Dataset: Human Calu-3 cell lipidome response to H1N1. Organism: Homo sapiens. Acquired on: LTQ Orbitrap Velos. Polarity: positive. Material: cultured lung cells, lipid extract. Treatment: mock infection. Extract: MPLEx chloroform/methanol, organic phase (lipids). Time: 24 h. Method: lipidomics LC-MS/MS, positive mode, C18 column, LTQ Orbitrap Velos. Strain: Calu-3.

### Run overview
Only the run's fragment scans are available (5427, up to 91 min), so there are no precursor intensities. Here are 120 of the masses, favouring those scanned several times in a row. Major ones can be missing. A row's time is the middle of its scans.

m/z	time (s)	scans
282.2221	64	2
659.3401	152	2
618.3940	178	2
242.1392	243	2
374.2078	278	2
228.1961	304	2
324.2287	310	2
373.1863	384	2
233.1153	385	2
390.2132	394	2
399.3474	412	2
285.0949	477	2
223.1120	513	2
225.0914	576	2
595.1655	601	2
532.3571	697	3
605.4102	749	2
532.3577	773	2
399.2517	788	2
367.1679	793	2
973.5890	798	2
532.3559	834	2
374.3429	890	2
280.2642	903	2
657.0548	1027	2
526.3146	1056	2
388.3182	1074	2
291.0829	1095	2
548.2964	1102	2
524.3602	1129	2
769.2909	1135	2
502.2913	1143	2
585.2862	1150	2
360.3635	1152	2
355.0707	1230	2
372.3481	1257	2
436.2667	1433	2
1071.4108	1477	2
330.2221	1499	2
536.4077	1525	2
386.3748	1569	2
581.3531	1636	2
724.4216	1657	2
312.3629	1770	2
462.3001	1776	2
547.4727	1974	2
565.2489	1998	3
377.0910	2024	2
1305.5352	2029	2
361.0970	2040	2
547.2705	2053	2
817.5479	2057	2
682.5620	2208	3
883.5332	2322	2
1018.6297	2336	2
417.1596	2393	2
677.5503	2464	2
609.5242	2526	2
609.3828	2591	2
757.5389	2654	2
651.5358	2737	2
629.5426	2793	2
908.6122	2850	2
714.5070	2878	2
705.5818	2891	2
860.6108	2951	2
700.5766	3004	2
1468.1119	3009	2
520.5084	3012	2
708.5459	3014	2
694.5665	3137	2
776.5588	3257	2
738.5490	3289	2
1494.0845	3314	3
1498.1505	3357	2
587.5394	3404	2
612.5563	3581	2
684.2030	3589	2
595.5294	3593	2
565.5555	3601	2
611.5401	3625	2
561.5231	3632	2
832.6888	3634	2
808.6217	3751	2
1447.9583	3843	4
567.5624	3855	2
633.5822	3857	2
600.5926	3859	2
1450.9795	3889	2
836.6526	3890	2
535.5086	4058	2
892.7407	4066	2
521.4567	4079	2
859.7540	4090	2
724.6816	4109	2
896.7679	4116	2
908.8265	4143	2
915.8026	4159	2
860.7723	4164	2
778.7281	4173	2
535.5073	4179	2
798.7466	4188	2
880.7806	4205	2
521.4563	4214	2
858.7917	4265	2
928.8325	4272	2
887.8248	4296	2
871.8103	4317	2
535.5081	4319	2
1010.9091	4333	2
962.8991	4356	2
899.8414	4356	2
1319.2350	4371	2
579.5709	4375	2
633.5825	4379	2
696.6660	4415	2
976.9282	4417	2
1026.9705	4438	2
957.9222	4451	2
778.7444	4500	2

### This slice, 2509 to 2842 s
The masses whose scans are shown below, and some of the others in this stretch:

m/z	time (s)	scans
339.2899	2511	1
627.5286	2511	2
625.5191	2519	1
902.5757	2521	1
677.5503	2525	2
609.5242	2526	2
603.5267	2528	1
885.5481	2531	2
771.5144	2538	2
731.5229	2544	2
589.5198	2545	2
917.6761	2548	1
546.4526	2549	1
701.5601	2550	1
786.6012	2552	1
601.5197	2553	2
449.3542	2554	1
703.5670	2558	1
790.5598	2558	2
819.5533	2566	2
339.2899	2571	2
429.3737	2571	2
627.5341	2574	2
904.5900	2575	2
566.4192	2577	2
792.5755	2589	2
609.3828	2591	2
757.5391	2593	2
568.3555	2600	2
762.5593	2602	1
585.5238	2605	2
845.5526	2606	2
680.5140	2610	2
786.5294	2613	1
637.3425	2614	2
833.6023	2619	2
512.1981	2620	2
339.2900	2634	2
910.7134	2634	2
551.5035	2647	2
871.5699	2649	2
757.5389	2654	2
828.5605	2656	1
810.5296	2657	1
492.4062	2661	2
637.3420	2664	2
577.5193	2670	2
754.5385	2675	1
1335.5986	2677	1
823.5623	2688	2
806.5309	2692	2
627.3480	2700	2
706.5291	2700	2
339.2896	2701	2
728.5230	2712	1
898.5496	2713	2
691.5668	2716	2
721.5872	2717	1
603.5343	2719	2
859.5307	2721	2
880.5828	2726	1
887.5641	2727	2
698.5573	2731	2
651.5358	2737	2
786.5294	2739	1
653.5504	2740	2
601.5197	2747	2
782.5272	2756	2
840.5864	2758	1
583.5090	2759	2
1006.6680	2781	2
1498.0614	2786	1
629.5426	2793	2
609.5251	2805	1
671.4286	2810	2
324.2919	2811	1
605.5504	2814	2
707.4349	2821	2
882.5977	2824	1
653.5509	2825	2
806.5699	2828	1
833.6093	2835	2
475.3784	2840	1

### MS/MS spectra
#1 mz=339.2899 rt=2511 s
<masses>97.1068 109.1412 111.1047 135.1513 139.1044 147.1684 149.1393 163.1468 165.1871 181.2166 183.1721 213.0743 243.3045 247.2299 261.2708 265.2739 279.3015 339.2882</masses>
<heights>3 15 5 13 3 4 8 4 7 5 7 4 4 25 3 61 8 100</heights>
Composition C21H39O3+; not identified further. This scan alone may not settle the call.

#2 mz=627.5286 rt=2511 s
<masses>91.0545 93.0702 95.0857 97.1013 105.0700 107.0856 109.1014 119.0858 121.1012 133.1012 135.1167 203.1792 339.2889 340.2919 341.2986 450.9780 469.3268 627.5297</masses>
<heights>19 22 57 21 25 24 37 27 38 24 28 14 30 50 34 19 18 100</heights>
By mass alone: 135.1167 C10H15+, 121.1012 C9H13+, 119.0858 C9H11+, 109.1014 C8H13+, 95.0857 C7H11+.

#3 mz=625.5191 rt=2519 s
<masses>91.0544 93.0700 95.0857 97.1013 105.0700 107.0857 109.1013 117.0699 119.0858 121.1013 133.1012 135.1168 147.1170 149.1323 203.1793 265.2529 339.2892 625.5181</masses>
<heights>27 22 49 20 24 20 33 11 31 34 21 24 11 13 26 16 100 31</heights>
Ion C41H69O4+, likely [M+H-H2O]+ of C41H70O5; structure open. (p = 0.98)

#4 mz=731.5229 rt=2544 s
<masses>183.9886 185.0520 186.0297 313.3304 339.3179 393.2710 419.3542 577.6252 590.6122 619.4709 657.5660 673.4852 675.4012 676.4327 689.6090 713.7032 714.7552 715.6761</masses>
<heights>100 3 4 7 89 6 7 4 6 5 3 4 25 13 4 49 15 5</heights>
Tentative composition C40H76O9P+. Some main peaks are unassigned, so the spectrum may be mixed.

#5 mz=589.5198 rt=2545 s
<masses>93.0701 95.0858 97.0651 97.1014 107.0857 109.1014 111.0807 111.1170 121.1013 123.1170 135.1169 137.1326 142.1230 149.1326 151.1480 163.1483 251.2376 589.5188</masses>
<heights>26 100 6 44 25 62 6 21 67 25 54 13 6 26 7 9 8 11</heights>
Ion C38H69O4+, likely [M+H-H2O]+ of C38H70O5; structure open. (p = 0.94) Likely class: Glycerolipids.

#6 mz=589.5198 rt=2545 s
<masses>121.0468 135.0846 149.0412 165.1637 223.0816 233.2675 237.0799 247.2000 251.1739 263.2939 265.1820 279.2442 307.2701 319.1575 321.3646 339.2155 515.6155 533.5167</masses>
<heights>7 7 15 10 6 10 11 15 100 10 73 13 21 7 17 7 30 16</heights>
Composition C38H69O4+; not identified further. This scan alone may not settle the call.

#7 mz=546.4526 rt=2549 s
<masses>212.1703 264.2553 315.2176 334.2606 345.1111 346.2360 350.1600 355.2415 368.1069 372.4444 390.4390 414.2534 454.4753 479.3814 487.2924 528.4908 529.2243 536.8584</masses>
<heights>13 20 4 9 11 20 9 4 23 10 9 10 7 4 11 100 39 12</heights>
Tentative composition C34H60NO4+. This scan alone may not settle the call.

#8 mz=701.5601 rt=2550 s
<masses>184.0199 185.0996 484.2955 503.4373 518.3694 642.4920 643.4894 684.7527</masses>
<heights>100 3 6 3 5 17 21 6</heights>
Tentative composition C39H78N2O6P+. This scan alone may not settle the call.

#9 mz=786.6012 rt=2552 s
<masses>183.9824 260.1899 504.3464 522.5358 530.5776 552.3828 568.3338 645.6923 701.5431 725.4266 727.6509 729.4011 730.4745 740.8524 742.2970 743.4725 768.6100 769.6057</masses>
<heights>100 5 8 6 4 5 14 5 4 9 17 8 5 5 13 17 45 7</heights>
Tentative composition C44H85NO8P+. Some main peaks are unassigned, so the spectrum may be mixed.

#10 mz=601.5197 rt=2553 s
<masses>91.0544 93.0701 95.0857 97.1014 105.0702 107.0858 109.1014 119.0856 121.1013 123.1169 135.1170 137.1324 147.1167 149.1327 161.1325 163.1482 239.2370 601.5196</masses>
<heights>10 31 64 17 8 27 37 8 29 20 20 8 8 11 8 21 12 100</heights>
Ion C39H69O4+, likely [M+H-H2O]+ of C39H70O5; structure open. (p = 0.96) Likely class: Glycerolipids.

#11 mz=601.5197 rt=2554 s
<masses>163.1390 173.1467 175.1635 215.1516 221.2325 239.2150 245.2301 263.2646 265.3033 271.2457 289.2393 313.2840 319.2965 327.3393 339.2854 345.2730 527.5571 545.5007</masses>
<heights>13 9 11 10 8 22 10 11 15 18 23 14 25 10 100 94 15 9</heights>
Tentative composition C39H69O4+.

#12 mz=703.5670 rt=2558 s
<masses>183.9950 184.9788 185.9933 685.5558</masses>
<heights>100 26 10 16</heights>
Mass differences fit H2O to 685.5558. Tentative composition C39H78N2O6P+. The selected precursor is its M+2 isotope peak.

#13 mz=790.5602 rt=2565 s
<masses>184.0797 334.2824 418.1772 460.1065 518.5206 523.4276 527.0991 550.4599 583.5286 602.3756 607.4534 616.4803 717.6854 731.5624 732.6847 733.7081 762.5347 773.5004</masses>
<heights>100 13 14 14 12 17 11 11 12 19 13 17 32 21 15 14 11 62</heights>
Tentative composition C42H81NO10P+. This scan alone may not settle the call.

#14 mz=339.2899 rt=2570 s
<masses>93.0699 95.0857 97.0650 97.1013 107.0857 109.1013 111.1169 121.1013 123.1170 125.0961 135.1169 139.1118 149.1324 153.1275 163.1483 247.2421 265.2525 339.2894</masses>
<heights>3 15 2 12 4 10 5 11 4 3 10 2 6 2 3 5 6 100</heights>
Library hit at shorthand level: MG 18:1 | C21H40O4 | [M+H-H2O]+.

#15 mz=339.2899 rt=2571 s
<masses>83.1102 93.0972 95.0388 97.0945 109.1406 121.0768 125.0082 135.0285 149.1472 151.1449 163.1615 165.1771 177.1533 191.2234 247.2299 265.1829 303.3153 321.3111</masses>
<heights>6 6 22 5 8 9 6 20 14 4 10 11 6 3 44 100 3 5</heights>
Composition C21H39O3+; not identified further. This scan alone may not settle the call. Some main peaks are unassigned, so the spectrum may be mixed.

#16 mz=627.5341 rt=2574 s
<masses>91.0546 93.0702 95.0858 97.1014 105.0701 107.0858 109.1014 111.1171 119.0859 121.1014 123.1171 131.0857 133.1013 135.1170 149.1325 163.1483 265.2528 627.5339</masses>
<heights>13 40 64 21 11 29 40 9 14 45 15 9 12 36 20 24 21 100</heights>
Ion C41H71O4+, likely [M+H-H2O]+ of C41H72O5; structure open. (p = 0.99)

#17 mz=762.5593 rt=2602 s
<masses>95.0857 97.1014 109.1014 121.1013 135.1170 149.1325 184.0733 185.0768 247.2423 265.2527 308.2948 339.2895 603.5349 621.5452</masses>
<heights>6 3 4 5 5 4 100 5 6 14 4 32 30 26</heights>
Composition C41H81NO9P+; not identified further. (p = 0.96)

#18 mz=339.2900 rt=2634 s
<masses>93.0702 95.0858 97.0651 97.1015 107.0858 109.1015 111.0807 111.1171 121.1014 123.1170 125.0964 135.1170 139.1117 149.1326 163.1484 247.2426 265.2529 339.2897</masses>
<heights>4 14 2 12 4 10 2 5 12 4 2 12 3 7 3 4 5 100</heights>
[M+H-H2O]+ of MG 18:1, C21H40O4; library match, given at the level the spectrum supports.

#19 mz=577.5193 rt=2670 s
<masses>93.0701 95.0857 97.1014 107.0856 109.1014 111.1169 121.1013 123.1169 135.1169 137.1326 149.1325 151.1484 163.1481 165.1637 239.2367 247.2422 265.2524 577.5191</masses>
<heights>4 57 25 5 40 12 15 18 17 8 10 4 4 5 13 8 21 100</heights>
Composition C37H69O4+; not identified further. (p = 1.00)

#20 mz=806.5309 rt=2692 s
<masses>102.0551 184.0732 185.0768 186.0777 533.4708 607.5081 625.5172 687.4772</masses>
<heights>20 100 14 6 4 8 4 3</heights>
Tentative composition C45H77NO9P+.

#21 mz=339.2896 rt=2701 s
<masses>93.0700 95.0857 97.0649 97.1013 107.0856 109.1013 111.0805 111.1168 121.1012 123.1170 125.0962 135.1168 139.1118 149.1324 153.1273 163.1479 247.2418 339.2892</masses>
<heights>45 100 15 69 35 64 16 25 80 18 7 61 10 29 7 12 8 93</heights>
Composition C21H39O3+; not identified further. (p = 1.00)

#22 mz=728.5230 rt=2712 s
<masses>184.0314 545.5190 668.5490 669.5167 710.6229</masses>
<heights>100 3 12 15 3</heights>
Tentatively the lipid PC 32:3 (C40H74NO8P, [M+H]+). (p = 0.59)

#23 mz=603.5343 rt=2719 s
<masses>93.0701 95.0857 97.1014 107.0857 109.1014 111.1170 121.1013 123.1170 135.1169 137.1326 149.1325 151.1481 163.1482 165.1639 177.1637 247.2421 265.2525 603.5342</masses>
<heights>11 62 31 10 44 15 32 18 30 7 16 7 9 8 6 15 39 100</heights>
Ion C39H71O4+, likely [M+H-H2O]+ of C39H72O5; structure open. (p = 0.96)

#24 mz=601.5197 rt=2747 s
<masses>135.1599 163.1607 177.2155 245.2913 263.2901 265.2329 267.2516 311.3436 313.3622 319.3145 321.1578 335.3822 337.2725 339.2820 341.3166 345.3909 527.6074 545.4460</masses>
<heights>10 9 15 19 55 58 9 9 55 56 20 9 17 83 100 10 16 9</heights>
Tentative composition C39H69O4+. Some main peaks are unassigned, so the spectrum may be mixed.

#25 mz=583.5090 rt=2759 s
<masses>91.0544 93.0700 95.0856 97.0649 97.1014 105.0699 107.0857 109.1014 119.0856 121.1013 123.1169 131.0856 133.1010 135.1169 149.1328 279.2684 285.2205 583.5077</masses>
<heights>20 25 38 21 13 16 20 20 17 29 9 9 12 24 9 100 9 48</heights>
Tentative composition C39H67O3+. (p = 0.51)

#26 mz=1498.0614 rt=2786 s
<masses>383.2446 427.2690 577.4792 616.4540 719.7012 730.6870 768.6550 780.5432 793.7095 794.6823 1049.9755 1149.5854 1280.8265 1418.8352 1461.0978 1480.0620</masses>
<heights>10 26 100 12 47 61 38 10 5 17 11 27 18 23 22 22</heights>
Tentative composition C80H155O20P2+. This ion alone may not settle the call. Some main peaks are unassigned, so the spectrum may be mixed.

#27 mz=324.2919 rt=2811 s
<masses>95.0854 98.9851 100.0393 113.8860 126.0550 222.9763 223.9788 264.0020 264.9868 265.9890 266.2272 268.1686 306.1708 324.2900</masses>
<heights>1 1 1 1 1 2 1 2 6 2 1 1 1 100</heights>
By mass alone: 100.0393 C4H6NO2+, 95.0854 C7H11+.

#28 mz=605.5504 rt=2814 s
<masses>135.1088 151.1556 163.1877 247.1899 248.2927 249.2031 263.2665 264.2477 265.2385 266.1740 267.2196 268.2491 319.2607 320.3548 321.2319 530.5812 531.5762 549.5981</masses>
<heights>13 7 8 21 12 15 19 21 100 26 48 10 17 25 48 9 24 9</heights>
Composition C39H73O4+; not identified further. This scan alone may not settle the call.

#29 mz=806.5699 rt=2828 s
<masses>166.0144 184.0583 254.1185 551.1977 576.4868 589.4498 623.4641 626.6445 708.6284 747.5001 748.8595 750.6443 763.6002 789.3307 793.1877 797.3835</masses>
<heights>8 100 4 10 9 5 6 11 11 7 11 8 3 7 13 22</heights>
Tentative composition C46H81NO8P+. This scan alone may not settle the call.

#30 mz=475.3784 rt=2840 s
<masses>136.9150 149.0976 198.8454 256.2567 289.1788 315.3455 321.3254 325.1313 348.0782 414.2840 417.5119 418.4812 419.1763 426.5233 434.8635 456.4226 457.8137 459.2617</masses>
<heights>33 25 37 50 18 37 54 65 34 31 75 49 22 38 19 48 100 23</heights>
Tentative composition C30H51O4+. This scan alone may not settle the call.

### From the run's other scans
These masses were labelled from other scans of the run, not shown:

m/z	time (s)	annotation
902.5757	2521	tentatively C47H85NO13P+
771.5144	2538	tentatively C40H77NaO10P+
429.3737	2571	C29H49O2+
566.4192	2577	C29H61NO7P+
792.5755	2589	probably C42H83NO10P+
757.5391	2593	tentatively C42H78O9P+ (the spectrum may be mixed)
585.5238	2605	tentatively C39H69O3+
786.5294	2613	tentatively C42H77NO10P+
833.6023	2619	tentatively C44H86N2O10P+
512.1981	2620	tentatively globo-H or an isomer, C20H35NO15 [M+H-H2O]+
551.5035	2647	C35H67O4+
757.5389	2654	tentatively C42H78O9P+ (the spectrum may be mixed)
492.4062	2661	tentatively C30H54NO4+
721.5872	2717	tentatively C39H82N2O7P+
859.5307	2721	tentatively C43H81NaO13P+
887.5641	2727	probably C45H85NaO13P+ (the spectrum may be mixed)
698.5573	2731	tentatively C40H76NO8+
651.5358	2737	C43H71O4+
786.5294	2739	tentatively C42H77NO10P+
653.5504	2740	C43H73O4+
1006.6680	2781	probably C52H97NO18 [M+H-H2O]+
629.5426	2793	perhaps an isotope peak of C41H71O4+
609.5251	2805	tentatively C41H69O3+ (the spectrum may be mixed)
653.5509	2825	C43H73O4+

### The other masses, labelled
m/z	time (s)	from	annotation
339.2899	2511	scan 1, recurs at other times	probably C21H39O3+ (perhaps background, or a peak's tail)
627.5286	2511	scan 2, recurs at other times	unassigned (perhaps background, or a peak's tail)
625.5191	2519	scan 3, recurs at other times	probably C41H70O5 [M+H-H2O]+ (perhaps background, or a peak's tail)
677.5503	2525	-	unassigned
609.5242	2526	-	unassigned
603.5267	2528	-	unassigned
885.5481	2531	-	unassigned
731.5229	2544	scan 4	tentatively C40H76O9P+ (the spectrum may be mixed)
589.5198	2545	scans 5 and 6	probably C38H70O5 [M+H-H2O]+
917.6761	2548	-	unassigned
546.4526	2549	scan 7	tentatively C34H60NO4+
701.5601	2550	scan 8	tentatively C39H78N2O6P+
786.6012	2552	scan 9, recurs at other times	tentatively C44H85NO8P+ (the spectrum may be mixed) (perhaps background, or a peak's tail)
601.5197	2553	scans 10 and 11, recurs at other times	probably C39H70O5 [M+H-H2O]+ (perhaps background, or a peak's tail)
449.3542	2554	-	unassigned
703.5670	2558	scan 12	perhaps an isotope peak of C39H78N2O6P+
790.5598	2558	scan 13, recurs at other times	tentatively C42H81NO10P+ (perhaps background, or a peak's tail)
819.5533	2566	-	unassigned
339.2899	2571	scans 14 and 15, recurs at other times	putatively MG 18:1, C21H40O4 [M+H-H2O]+ (perhaps background, or a peak's tail)
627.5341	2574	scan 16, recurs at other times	probably C41H72O5 [M+H-H2O]+ (perhaps background, or a peak's tail)
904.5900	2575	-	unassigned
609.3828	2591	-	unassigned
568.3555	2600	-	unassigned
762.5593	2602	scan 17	C41H81NO9P+
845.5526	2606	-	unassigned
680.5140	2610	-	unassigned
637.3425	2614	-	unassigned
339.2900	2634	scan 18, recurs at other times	putatively MG 18:1, C21H40O4 [M+H-H2O]+ (perhaps background, or a peak's tail)
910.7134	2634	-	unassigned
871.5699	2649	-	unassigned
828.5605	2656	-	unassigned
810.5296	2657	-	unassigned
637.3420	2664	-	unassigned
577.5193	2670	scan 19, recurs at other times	C37H69O4+ (perhaps background, or a peak's tail)
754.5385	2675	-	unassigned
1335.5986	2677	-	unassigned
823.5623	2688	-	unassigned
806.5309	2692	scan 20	tentatively C45H77NO9P+
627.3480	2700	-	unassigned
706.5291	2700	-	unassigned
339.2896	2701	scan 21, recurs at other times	C21H39O3+ (perhaps background, or a peak's tail)
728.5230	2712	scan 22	tentatively PC 32:3, C40H74NO8P [M+H]+
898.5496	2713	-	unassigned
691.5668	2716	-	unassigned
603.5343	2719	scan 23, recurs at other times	probably C39H72O5 [M+H-H2O]+ (perhaps background, or a peak's tail)
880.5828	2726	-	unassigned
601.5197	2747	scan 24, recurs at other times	tentatively C39H69O4+ (the spectrum may be mixed) (perhaps background, or a peak's tail)
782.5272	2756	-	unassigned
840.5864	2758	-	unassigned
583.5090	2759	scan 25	tentatively C39H67O3+
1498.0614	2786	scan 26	tentatively C80H155O20P2+ (the spectrum may be mixed)
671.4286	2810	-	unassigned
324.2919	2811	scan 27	unassigned
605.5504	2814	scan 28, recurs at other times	probably C39H73O4+ (perhaps background, or a peak's tail)
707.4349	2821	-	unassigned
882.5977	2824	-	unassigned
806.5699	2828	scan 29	tentatively C46H81NO8P+
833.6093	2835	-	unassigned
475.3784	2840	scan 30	tentatively C30H51O4+